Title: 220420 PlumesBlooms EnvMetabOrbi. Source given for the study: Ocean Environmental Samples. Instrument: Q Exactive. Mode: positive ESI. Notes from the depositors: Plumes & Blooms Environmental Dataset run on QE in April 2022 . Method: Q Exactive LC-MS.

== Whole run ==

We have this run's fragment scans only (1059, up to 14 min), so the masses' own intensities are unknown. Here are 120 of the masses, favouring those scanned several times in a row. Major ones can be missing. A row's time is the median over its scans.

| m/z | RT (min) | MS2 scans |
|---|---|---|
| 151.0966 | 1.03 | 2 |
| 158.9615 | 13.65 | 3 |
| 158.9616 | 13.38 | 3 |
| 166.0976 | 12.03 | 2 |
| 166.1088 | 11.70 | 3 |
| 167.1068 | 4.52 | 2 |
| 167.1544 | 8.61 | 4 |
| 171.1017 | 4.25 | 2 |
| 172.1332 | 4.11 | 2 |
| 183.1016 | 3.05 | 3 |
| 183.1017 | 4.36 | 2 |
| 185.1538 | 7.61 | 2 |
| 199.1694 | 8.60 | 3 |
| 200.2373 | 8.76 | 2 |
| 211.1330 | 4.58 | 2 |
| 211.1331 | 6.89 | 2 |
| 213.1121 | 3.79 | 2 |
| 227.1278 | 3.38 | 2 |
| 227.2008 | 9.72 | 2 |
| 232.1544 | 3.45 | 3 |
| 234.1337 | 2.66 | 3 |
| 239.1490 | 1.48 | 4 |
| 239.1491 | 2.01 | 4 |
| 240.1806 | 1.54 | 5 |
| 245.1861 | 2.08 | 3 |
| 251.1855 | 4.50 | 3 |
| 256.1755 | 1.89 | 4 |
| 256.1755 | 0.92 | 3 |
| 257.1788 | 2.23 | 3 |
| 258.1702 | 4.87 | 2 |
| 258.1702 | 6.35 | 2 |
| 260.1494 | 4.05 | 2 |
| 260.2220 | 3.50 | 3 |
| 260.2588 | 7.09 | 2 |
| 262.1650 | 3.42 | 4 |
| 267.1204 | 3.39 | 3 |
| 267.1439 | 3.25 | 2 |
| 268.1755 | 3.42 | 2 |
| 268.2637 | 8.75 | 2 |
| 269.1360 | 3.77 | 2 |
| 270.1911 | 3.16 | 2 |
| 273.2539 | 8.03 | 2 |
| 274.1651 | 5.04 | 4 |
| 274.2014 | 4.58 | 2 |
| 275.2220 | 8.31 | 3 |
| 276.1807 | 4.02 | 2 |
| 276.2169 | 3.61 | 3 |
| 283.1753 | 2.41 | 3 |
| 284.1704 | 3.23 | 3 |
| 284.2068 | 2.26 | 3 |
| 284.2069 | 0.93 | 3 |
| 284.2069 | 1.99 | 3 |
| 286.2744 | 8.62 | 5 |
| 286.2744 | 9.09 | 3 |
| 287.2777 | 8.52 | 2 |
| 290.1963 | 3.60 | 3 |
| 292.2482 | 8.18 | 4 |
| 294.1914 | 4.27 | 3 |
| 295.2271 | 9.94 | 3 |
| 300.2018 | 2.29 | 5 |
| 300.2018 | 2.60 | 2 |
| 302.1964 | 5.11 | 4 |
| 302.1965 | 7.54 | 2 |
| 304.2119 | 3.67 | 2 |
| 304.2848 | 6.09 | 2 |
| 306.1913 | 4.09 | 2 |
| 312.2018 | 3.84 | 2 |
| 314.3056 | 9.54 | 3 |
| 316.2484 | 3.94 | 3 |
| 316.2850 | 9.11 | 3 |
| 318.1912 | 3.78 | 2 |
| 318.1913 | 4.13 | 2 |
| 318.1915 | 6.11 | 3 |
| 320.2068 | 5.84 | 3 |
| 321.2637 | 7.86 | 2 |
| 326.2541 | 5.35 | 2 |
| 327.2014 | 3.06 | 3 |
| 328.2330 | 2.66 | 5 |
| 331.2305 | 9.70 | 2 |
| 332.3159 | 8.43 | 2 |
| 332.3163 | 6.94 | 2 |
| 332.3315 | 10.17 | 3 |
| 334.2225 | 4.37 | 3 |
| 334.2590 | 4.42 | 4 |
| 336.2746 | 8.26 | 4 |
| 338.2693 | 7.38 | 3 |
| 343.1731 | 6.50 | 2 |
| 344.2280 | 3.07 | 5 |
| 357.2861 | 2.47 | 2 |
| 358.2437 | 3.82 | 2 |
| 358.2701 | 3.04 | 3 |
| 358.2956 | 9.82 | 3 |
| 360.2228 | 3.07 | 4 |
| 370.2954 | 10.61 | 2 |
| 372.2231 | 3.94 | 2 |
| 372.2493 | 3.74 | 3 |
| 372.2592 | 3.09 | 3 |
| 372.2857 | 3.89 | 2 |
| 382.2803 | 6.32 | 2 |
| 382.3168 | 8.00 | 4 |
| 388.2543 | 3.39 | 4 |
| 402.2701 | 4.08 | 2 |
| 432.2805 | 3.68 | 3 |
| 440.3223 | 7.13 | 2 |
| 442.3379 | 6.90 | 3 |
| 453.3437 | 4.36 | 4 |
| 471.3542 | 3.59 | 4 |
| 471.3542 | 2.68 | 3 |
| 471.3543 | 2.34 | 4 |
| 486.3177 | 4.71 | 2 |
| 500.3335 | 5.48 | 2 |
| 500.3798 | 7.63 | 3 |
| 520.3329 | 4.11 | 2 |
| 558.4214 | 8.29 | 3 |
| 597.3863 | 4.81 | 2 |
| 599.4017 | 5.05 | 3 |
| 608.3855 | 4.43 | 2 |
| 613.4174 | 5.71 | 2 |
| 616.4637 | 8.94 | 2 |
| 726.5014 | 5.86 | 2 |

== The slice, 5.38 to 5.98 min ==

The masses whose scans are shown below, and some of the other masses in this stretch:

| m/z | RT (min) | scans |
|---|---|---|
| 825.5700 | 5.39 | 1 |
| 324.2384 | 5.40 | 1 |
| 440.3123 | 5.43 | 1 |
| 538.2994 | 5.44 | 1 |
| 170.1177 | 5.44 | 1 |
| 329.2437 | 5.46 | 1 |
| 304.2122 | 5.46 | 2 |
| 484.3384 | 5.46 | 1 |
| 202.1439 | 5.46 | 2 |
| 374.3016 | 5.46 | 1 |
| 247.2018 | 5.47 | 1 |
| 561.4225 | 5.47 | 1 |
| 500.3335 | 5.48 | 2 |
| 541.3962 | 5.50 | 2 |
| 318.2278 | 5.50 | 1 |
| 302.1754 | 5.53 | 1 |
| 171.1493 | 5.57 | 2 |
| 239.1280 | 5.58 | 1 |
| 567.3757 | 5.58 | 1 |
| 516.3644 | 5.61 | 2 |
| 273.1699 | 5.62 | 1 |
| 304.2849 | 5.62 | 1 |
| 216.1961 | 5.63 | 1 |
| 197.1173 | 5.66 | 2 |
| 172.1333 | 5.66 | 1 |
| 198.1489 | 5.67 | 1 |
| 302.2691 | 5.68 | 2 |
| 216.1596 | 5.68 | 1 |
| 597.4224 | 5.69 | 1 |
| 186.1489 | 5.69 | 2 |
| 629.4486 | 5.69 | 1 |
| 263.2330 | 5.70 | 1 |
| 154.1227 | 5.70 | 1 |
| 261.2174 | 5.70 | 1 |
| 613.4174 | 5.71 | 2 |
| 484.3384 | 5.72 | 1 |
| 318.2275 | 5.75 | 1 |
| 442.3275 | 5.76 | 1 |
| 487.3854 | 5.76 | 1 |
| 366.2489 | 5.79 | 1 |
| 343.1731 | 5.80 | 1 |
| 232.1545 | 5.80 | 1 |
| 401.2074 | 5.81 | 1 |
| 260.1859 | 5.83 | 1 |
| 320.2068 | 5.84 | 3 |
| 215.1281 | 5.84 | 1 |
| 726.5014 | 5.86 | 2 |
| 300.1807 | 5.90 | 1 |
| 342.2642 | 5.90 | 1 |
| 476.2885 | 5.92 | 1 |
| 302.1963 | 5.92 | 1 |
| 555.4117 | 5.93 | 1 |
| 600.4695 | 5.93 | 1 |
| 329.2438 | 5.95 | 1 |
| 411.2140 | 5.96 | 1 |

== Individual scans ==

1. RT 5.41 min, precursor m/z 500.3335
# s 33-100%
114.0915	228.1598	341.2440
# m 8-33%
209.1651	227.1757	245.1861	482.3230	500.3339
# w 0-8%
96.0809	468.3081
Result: Ion C25H46N3O7+, likely [M+H]+ of C25H45N3O7; structure open. Likely class: Fatty Acyls.
Possible structures for C25H45N3O7 [M+H]+ (probability):
  13% COC(=O)CCCCC(=O)NCCCCCC(=O)NCCCCCC(=O)NCCCCCC(=O)O (in silico)
  87% other
Annotated peaks:
  500.3339 C25H46N3O7+ precursor
  482.3230 C25H44N3O6+ loss of H2O
  468.3081 C24H42N3O6+ loss of CH4O
  341.2440 C18H33N2O4+
  245.1861 C12H25N2O3+
  228.1598 C12H22NO3+
  227.1757 C12H23N2O2+
  209.1651 C12H21N2O+
  114.0915 C6H12NO+
  96.0809 C6H10N+

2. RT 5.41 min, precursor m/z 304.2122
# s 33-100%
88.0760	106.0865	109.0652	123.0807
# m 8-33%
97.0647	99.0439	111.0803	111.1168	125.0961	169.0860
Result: Ion formula C15H30NO5+; adduct and structure open.
Annotated peaks:
  125.0961 C8H13O+
  123.0807 C8H11O+
  111.1168 C8H15+
  111.0803 C7H11O+
  109.0652 C7H9O+
  99.0439 C5H7O2+
  97.0647 C6H9O+

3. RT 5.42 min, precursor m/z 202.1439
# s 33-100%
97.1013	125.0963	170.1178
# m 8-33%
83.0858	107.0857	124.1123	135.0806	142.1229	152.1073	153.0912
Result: Ion formula C10H20NO3+; adduct and structure open. Likely class: Fatty Acyls.
Annotated peaks:
  170.1178 C9H16NO2+ loss of CH4O
  153.0912 C9H13O2+
  152.1073 C9H14NO+
  142.1229 C8H16NO+ loss of C2H4O2
  135.0806 C9H11O+
  125.0963 C8H13O+ loss of C2H7NO2
  124.1123 C8H14N+ loss of C2H6O3
  107.0857 C8H11+
  97.1013 C7H13+
  83.0858 C6H11+

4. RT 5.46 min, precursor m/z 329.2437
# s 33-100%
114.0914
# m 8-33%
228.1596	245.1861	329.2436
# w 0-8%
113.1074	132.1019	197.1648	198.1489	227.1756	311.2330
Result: Ion formula C17H33N2O4+; adduct and structure open.
Annotated peaks:
  329.2436 C17H33N2O4+ precursor
  311.2330 C17H31N2O3+ loss of H2O
  245.1861 C12H25N2O3+ loss of C5H8O
  228.1596 C12H22NO3+
  227.1756 C12H23N2O2+
  132.1019 C6H14NO2+
  114.0914 C6H12NO+

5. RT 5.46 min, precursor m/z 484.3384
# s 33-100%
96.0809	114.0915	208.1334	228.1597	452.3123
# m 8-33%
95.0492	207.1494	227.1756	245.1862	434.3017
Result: Ion C25H46N3O6+, likely [M+H]+ of C25H45N3O6; structure open.
Annotated peaks:
  452.3123 C24H42N3O5+ loss of CH4O
  434.3017 C24H40N3O4+
  245.1862 C12H25N2O3+
  228.1597 C12H22NO3+
  227.1756 C12H23N2O2+
  208.1334 C12H18NO2+
  207.1494 C12H19N2O+
  114.0915 C6H12NO+
  96.0809 C6H10N+
  95.0492 C6H7O+

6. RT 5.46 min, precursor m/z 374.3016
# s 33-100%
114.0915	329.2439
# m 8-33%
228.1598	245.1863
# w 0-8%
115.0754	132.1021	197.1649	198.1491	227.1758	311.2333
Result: Mass differences fit C2H7N to 329.2439. Fragments with one fitting formula: 132.1021 C6H14NO2+, 114.0915 C6H12NO+. Candidate ion formulas, none certain: C19H40N3O4+, score 0.26.

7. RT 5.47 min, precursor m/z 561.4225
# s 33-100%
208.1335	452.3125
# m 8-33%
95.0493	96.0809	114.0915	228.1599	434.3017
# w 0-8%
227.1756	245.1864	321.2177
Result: Fragments with one fitting formula: 114.0915 C6H12NO+, 96.0809 C6H10N+, 95.0493 C6H7O+. Candidate ion formulas, none certain: C28H57N4O7+, score 0.20.

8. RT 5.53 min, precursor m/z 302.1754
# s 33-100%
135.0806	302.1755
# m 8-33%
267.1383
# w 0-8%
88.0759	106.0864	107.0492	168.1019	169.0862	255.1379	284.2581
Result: Ion formula C18H24NO3+; adduct and structure open. Likely class: Benzene and substituted derivatives.
Annotated peaks:
  302.1755 C18H24NO3+ precursor
  267.1383 C18H19O2+ loss of H2O + NH3
  135.0806 C9H11O+
  107.0492 C7H7O+
  106.0864 C4H12NO2+

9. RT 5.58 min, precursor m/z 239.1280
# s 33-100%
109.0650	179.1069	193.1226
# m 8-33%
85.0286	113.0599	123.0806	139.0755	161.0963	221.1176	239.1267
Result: Ion C13H19O4+, likely [M+H]+ of C13H18O4; structure open.
Annotated peaks:
  239.1267 C13H19O4+ precursor
  221.1176 C13H17O3+ loss of H2O
  193.1226 C12H17O2+ loss of CH2O2
  179.1069 C11H15O2+ loss of C2H4O2
  161.0963 C11H13O+ loss of C2H6O3
  139.0755 C8H11O2+
  123.0806 C8H11O+
  113.0599 C6H9O2+
  109.0650 C7H9O+
  85.0286 C4H5O2+

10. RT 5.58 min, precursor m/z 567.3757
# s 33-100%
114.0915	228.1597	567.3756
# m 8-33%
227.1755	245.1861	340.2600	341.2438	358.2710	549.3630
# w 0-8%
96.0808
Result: Ion formula probably C29H51N4O7+.
Possible structures for C29H50N4O7 [M+H]+ (probability):
  14% CC1CC(=O)N(CCCCCC(=O)NCCCCCC(=O)NCCCCCC(=O)NCCCCCC(=O)O)C1=O (in silico)
  86% other
Annotated peaks:
  567.3756 C29H51N4O7+ precursor
  358.2710 C18H36N3O4+
  341.2438 C18H33N2O4+
  340.2600 C18H34N3O3+
  245.1861 C12H25N2O3+
  228.1597 C12H22NO3+
  227.1755 C12H23N2O2+
  114.0915 C6H12NO+
  96.0808 C6H10N+

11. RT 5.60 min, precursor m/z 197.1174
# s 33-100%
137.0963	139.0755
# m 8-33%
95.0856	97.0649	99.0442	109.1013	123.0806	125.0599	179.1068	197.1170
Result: Ion formula C11H17O3+; adduct and structure open.
Annotated peaks:
  197.1170 C11H17O3+ precursor
  179.1068 C11H15O2+ loss of H2O
  139.0755 C8H11O2+ loss of C3H6O
  137.0963 C9H13O+ loss of C2H4O2
  125.0599 C7H9O2+ loss of C4H8O
  123.0806 C8H11O+ loss of C3H6O2
  109.1013 C8H13+ loss of C3H4O3
  99.0442 C5H7O2+ loss of C6H10O
  97.0649 C6H9O+
  95.0856 C7H11+

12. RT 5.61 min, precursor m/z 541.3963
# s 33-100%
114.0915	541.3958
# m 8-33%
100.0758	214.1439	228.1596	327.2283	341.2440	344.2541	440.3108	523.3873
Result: Ion C28H53N4O6+, likely [M+H]+ of C28H52N4O6; structure open.
Annotated peaks:
  541.3958 C28H53N4O6+ precursor
  523.3873 C28H51N4O5+ loss of H2O
  344.2541 C17H34N3O4+
  341.2440 C18H33N2O4+
  327.2283 C17H31N2O4+
  228.1596 C12H22NO3+
  214.1439 C11H20NO3+
  114.0915 C6H12NO+
  100.0758 C5H10NO+

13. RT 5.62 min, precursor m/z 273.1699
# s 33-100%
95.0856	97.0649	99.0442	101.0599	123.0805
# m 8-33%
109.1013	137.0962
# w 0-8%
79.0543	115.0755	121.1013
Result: Ion C14H25O5+, likely [M+H]+ of C14H24O5; structure open.
Annotated peaks:
  137.0962 C9H13O+
  123.0805 C8H11O+
  121.1013 C9H13+
  115.0755 C6H11O2+
  109.1013 C8H13+
  101.0599 C5H9O2+
  99.0442 C5H7O2+
  97.0649 C6H9O+
  95.0856 C7H11+
  79.0543 C6H7+

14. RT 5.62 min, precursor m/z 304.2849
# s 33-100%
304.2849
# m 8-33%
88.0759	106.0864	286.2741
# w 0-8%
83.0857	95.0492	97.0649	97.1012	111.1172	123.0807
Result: Ion C17H38NO3+, likely [M+H]+ of C17H37NO3; structure open. Likely class: Organonitrogen compounds.
Possible structures for C17H37NO3 [M+H]+ (probability):
  14% CCCCCCCCCCCC(O)CN(CCO)CCO (in silico)
  3% CCCCCCCCCC(O)CCCN(CCO)CCO (in silico)
  83% other
Annotated peaks:
  304.2849 C17H38NO3+ precursor
  286.2741 C17H36NO2+ loss of H2O
  123.0807 C8H11O+
  111.1172 C8H15+
  106.0864 C4H12NO2+
  97.1012 C7H13+
  97.0649 C6H9O+
  95.0492 C6H7O+
  88.0759 C4H10NO+
  83.0857 C6H11+

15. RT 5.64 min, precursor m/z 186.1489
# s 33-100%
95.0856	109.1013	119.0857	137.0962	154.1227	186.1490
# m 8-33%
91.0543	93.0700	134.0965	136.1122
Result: Ion formula C10H20NO2+; adduct and structure open.
Annotated peaks:
  186.1490 C10H20NO2+ precursor
  154.1227 C9H16NO+ loss of CH4O
  137.0962 C9H13O+
  136.1122 C9H14N+
  134.0965 C9H12N+
  119.0857 C9H11+
  109.1013 C8H13+ loss of C2H7NO2
  95.0856 C7H11+ loss of C3H9NO2
  93.0700 C7H9+
  91.0543 C7H7+

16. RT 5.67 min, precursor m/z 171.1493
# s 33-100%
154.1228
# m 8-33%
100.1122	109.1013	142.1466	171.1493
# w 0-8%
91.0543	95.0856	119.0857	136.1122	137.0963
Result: Ion C9H19N2O+, likely [M+H]+ of C9H18N2O; structure open.
Possible structures for C9H18N2O [M+H]+ (probability):
  18% 2-[1-(aminomethyl)cyclohexyl]acetamide, NCC1(CC(N)=O)CCCCC1
  3% 7-(3-aminopropyl)azepan-2-one, NCCCC1CCCCC(=O)N1
  79% other
Annotated peaks:
  171.1493 C9H19N2O+ precursor
  154.1228 C9H16NO+ loss of NH3
  109.1013 C8H13+ loss of CH6N2O
  100.1122 C6H14N+ loss of C3H5NO

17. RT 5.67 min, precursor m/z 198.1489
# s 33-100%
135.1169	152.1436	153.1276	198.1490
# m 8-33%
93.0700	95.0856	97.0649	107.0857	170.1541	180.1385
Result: Ion formula C11H20NO2+; adduct and structure open.
Annotated peaks:
  198.1490 C11H20NO2+ precursor
  180.1385 C11H18NO+ loss of H2O
  170.1541 C10H20NO+ loss of CO
  153.1276 C10H17O+ loss of CH3NO
  152.1436 C10H18N+ loss of CH2O2
  135.1169 C10H15+ loss of CH5NO2
  107.0857 C8H11+ loss of C3H9NO2
  97.0649 C6H9O+
  95.0856 C7H11+
  93.0700 C7H9+

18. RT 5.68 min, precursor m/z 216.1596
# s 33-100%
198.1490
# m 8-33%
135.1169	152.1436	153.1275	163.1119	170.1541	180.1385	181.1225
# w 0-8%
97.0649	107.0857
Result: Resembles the [M+H]+ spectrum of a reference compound (CCCC(C)CC(CN)CC(=O)O, m/z 188.1645); the precursor differs by +CO. So [M+H]+ of C11H21NO3. The scaffold is a hypothesis.
Annotated peaks:
  198.1490 C11H20NO2+ loss of H2O
  181.1225 C11H17O2+ loss of H2O + NH3
  180.1385 C11H18NO+ loss of 2 H2O
  170.1541 C10H20NO+ loss of CH2O2
  163.1119 C11H15O+ loss of 2 H2O + NH3
  153.1275 C10H17O+ loss of CH5NO2
  152.1436 C10H18N+ loss of CH2O2 + H2O
  135.1169 C10H15+
  107.0857 C8H11+
  97.0649 C6H9O+

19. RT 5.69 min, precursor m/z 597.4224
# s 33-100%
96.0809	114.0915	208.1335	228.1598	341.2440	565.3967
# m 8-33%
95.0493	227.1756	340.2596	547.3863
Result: Ion formula probably C31H57N4O7+.
Annotated peaks:
  565.3967 C30H53N4O6+ loss of CH4O
  547.3863 C30H51N4O5+
  341.2440 C18H33N2O4+
  340.2596 C18H34N3O3+
  228.1598 C12H22NO3+
  227.1756 C12H23N2O2+
  208.1335 C12H18NO2+
  114.0915 C6H12NO+
  96.0809 C6H10N+
  95.0493 C6H7O+

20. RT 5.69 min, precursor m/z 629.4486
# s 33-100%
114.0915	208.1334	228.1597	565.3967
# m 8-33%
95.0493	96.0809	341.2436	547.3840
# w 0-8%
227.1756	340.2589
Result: Ion C32H61N4O8+, likely [M+H]+ of C32H60N4O8; structure open.
Annotated peaks:
  565.3967 C30H53N4O6+
  341.2436 C18H33N2O4+
  340.2589 C18H34N3O3+
  228.1597 C12H22NO3+
  227.1756 C12H23N2O2+
  208.1334 C12H18NO2+
  114.0915 C6H12NO+
  96.0809 C6H10N+
  95.0493 C6H7O+

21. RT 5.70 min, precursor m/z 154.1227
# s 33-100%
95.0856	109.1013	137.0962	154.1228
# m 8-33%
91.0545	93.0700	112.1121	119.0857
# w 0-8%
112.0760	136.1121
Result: Ion formula C9H16NO+; adduct and structure open.
Annotated peaks:
  154.1228 C9H16NO+ precursor
  137.0962 C9H13O+ loss of NH3
  136.1121 C9H14N+ loss of H2O
  119.0857 C9H11+ loss of H2O + NH3
  112.1121 C7H14N+ loss of C2H2O
  112.0760 C6H10NO+ loss of C3H6
  109.1013 C8H13+ loss of CH3NO
  95.0856 C7H11+ loss of C2H5NO
  93.0700 C7H9+ loss of C2H7NO
  91.0545 C7H7+

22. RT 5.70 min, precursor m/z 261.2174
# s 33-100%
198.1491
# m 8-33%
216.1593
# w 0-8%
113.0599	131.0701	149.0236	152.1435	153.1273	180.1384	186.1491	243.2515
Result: Ion formula C13H29N2O3+; adduct and structure open.
Possible structures for C13H25NO3 [M+NH4]+ (probability):
  17% CN(C)C(=O)CCCCCCCCCC(=O)O (in silico)
  5% 11-(ethylamino)-11-oxoundecanoic acid, CCNC(=O)CCCCCCCCCC(=O)O
  78% other
Annotated peaks:
  216.1593 C11H22NO3+ loss of C2H7N
  198.1491 C11H20NO2+
  186.1491 C10H20NO2+ loss of C3H9NO
  180.1384 C11H18NO+
  152.1435 C10H18N+
  113.0599 C6H9O2+

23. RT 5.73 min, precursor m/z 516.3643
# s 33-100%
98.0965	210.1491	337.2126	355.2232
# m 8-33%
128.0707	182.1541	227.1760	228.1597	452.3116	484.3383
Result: Ion formula probably C26H50N3O7+.
Annotated peaks:
  484.3383 C25H46N3O6+ loss of CH4O
  452.3116 C24H42N3O5+
  355.2232 C18H31N2O5+
  228.1597 C12H22NO3+
  227.1760 C12H23N2O2+
  210.1491 C12H20NO2+
  182.1541 C11H20NO+
  128.0707 C6H10NO2+
  98.0965 C6H12N+

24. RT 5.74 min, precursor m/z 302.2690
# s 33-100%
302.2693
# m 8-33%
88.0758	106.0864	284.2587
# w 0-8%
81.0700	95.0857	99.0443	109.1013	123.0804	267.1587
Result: Ion formula C17H36NO3+; adduct and structure open.
Annotated peaks:
  302.2693 C17H36NO3+ precursor
  284.2587 C17H34NO2+ loss of H2O
  123.0804 C8H11O+
  109.1013 C8H13+
  106.0864 C4H12NO2+
  99.0443 C5H7O2+
  95.0857 C7H11+
  88.0758 C4H10NO+
  81.0700 C6H9+

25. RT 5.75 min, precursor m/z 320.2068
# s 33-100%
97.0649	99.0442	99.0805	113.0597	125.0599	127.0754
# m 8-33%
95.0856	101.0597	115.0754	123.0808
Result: Ion formula C15H30NO6+; adduct and structure open.
Annotated peaks:
  127.0754 C7H11O2+
  125.0599 C7H9O2+
  123.0808 C8H11O+
  115.0754 C6H11O2+
  113.0597 C6H9O2+
  101.0597 C5H9O2+
  99.0805 C6H11O+
  99.0442 C5H7O2+
  97.0649 C6H9O+
  95.0856 C7H11+

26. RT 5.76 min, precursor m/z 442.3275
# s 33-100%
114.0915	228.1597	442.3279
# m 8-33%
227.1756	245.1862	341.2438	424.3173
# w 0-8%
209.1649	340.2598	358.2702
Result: Ion formula probably C23H44N3O5+.
Annotated peaks:
  442.3279 C23H44N3O5+ precursor
  424.3173 C23H42N3O4+ loss of H2O
  358.2702 C18H36N3O4+ loss of C5H8O
  341.2438 C18H33N2O4+
  340.2598 C18H34N3O3+
  245.1862 C12H25N2O3+
  228.1597 C12H22NO3+
  227.1756 C12H23N2O2+
  209.1649 C12H21N2O+
  114.0915 C6H12NO+

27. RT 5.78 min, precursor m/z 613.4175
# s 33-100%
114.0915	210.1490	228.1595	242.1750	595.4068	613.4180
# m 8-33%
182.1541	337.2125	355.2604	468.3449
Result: Ion C31H57N4O8+, likely [M+H]+ of C31H56N4O8; structure open. Likely class: Fatty Acyls.
Annotated peaks:
  613.4180 C31H57N4O8+ precursor
  595.4068 C31H55N4O7+ loss of H2O
  468.3449 C25H46N3O5+
  355.2604 C19H35N2O4+
  337.2125 C18H29N2O4+
  242.1750 C13H24NO3+
  228.1595 C12H22NO3+
  210.1490 C12H20NO2+
  182.1541 C11H20NO+
  114.0915 C6H12NO+

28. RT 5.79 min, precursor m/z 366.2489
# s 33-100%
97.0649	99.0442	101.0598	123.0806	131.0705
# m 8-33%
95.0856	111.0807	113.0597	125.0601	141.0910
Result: Ion C17H36NO7+, likely [M+NH4]+ of C17H32O7; structure open.
Annotated peaks:
  141.0910 C8H13O2+
  131.0705 C6H11O3+
  125.0601 C7H9O2+
  123.0806 C8H11O+
  113.0597 C6H9O2+
  111.0807 C7H11O+
  101.0598 C5H9O2+
  99.0442 C5H7O2+
  97.0649 C6H9O+
  95.0856 C7H11+

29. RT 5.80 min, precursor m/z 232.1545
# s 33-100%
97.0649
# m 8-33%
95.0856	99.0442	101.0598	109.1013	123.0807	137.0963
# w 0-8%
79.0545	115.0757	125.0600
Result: Ion formula C11H22NO4+; adduct and structure open.
Annotated peaks:
  137.0963 C9H13O+
  123.0807 C8H11O+
  115.0757 C6H11O2+
  109.1013 C8H13+
  101.0598 C5H9O2+
  99.0442 C5H7O2+
  97.0649 C6H9O+
  95.0856 C7H11+
  79.0545 C6H7+

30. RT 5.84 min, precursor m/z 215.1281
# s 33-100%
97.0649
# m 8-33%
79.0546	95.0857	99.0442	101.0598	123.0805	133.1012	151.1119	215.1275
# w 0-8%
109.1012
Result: Ion formula C11H19O4+; adduct and structure open.
Annotated peaks:
  215.1275 C11H19O4+ precursor
  151.1119 C10H15O+ loss of CH2O2 + H2O
  133.1012 C10H13+
  123.0805 C8H11O+ loss of C3H8O3
  109.1012 C8H13+
  101.0598 C5H9O2+
  99.0442 C5H7O2+
  97.0649 C6H9O+
  95.0857 C7H11+
  79.0546 C6H7+

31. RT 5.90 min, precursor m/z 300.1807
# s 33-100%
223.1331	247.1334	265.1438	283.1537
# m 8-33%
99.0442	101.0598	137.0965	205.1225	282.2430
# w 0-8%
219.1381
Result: Ion C15H26NO5+, likely [M+NH4]+ of C15H22O5; structure open.
Possible structures for C15H22O5 [M+NH4]+ (probability):
  13% 2,5,8,11,14-Pentadecanepentone, CC(=O)CCC(=O)CCC(=O)CCC(=O)CCC(C)=O
  87% other
Annotated peaks:
  283.1537 C15H23O5+ loss of NH3
  265.1438 C15H21O4+ loss of H2O + NH3
  247.1334 C15H19O3+ loss of 2 H2O + NH3
  223.1331 C13H19O3+ loss of C2H7NO2
  219.1381 C14H19O2+
  205.1225 C13H17O2+
  137.0965 C9H13O+
  101.0598 C5H9O2+
  99.0442 C5H7O2+

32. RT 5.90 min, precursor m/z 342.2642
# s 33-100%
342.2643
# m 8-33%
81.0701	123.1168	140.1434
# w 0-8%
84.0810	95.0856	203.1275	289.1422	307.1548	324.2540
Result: Ion formula C19H36NO4+; adduct and structure open. Likely class: Fatty Acyls.
Annotated peaks:
  342.2643 C19H36NO4+ precursor
  324.2540 C19H34NO3+ loss of H2O
  203.1275 C10H19O4+
  140.1434 C9H18N+
  123.1168 C9H15+
  95.0856 C7H11+
  84.0810 C5H10N+
  81.0701 C6H9+

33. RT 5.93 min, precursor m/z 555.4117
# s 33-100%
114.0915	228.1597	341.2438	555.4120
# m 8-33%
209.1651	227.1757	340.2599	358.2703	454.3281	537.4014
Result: Ion C29H55N4O6+, likely [M+H]+ of C29H54N4O6; structure open.
Possible structures for C29H54N4O6 [M+H]+ (probability):
  16% CCCCC(=O)NCCCCCC(=O)NCCCCCC(=O)NCCCCCC(=O)NCCCCCC(=O)O (in silico)
  84% other
Annotated peaks:
  555.4120 C29H55N4O6+ precursor
  537.4014 C29H53N4O5+ loss of H2O
  454.3281 C24H44N3O5+
  358.2703 C18H36N3O4+
  341.2438 C18H33N2O4+
  340.2599 C18H34N3O3+
  228.1597 C12H22NO3+
  227.1757 C12H23N2O2+
  209.1651 C12H21N2O+
  114.0915 C6H12NO+

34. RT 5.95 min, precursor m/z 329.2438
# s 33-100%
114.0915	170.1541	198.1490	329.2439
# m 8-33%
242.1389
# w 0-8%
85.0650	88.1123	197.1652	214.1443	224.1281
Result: Ion C17H33N2O4+, likely [M+H]+ of C17H32N2O4; structure open. Likely class: Fatty Acyls.
Possible structures for C17H32N2O4 [M+H]+ (probability):
  21% CCCCCNC(=O)CCCCC(=O)NCCCCCC(=O)O (in silico)
  79% other
Annotated peaks:
  329.2439 C17H33N2O4+ precursor
  242.1389 C12H20NO4+ loss of C5H13N
  214.1443 C11H20NO3+
  198.1490 C11H20NO2+
  197.1652 C11H21N2O+
  170.1541 C10H20NO+
  114.0915 C6H12NO+
  88.1123 C5H14N+

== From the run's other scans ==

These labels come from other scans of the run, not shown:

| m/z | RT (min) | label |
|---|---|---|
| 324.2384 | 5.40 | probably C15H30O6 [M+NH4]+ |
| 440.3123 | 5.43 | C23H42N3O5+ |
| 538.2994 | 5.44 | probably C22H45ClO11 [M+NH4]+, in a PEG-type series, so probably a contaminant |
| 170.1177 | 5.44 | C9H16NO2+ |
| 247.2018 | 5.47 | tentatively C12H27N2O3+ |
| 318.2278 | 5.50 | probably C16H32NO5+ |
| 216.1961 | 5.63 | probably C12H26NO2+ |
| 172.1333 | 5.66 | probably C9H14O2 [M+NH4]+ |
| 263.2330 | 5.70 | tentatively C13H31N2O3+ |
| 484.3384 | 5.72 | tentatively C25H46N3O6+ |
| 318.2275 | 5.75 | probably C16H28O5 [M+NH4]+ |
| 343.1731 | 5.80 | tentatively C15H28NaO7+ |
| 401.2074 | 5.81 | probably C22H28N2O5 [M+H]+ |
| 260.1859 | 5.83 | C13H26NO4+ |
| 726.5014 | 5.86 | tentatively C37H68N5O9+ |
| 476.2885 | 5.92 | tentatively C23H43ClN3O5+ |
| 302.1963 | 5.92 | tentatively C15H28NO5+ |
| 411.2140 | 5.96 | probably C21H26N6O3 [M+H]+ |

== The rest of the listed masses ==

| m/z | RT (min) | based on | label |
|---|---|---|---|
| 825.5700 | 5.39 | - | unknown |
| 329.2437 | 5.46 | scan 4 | C17H33N2O4+ |
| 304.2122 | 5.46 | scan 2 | C15H30NO5+ |
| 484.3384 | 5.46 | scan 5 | probably C25H45N3O6 [M+H]+ |
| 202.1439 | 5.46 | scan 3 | C10H20NO3+ |
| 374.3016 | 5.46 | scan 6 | unknown |
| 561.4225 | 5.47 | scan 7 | unknown |
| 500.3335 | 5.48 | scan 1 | probably C25H45N3O7 [M+H]+ |
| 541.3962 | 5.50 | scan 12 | probably C28H52N4O6 [M+H]+ |
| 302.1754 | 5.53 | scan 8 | C18H24NO3+ |
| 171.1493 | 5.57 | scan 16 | probably C9H18N2O [M+H]+ |
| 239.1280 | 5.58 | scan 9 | probably C13H18O4 [M+H]+ |
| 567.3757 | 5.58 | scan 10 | tentatively C29H51N4O7+ |
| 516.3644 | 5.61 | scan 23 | tentatively C26H50N3O7+ |
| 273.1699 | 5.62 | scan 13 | probably C14H24O5 [M+H]+ |
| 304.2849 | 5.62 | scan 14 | probably C17H37NO3 [M+H]+ |
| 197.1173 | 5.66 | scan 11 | C11H17O3+ |
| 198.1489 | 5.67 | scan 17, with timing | probably [M+H-H2O]+ of the molecule that gives 216.1596 (C11H21NO3) |
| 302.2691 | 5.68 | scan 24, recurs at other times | C17H36NO3+ (perhaps background, or a peak's tail) |
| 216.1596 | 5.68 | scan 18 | probably C11H21NO3 [M+H]+ |
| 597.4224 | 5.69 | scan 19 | tentatively C31H57N4O7+ |
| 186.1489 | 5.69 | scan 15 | C10H20NO2+ |
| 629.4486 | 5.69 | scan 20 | probably C32H60N4O8 [M+H]+ |
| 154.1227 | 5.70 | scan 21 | C9H16NO+ |
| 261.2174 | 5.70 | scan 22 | C13H29N2O3+ |
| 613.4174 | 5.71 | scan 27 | probably C31H56N4O8 [M+H]+ |
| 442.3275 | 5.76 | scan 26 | tentatively C23H44N3O5+ |
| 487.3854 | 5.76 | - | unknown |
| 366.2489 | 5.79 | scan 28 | probably C17H32O7 [M+NH4]+ |
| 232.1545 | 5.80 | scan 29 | C11H22NO4+ |
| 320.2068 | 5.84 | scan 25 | C15H30NO6+ |
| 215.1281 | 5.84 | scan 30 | C11H19O4+ |
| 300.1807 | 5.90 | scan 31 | probably C15H22O5 [M+NH4]+ |
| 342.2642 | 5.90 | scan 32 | C19H36NO4+ |
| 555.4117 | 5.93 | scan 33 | probably C29H54N4O6 [M+H]+ |
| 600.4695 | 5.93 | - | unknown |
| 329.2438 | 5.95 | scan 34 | probably C17H32N2O4 [M+H]+ |

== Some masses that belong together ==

- At 5.68 min, 2 masses probably come from one molecule, C11H21NO3: 216.1596 [M+H]+ and 198.1489 [M+H-H2O]+.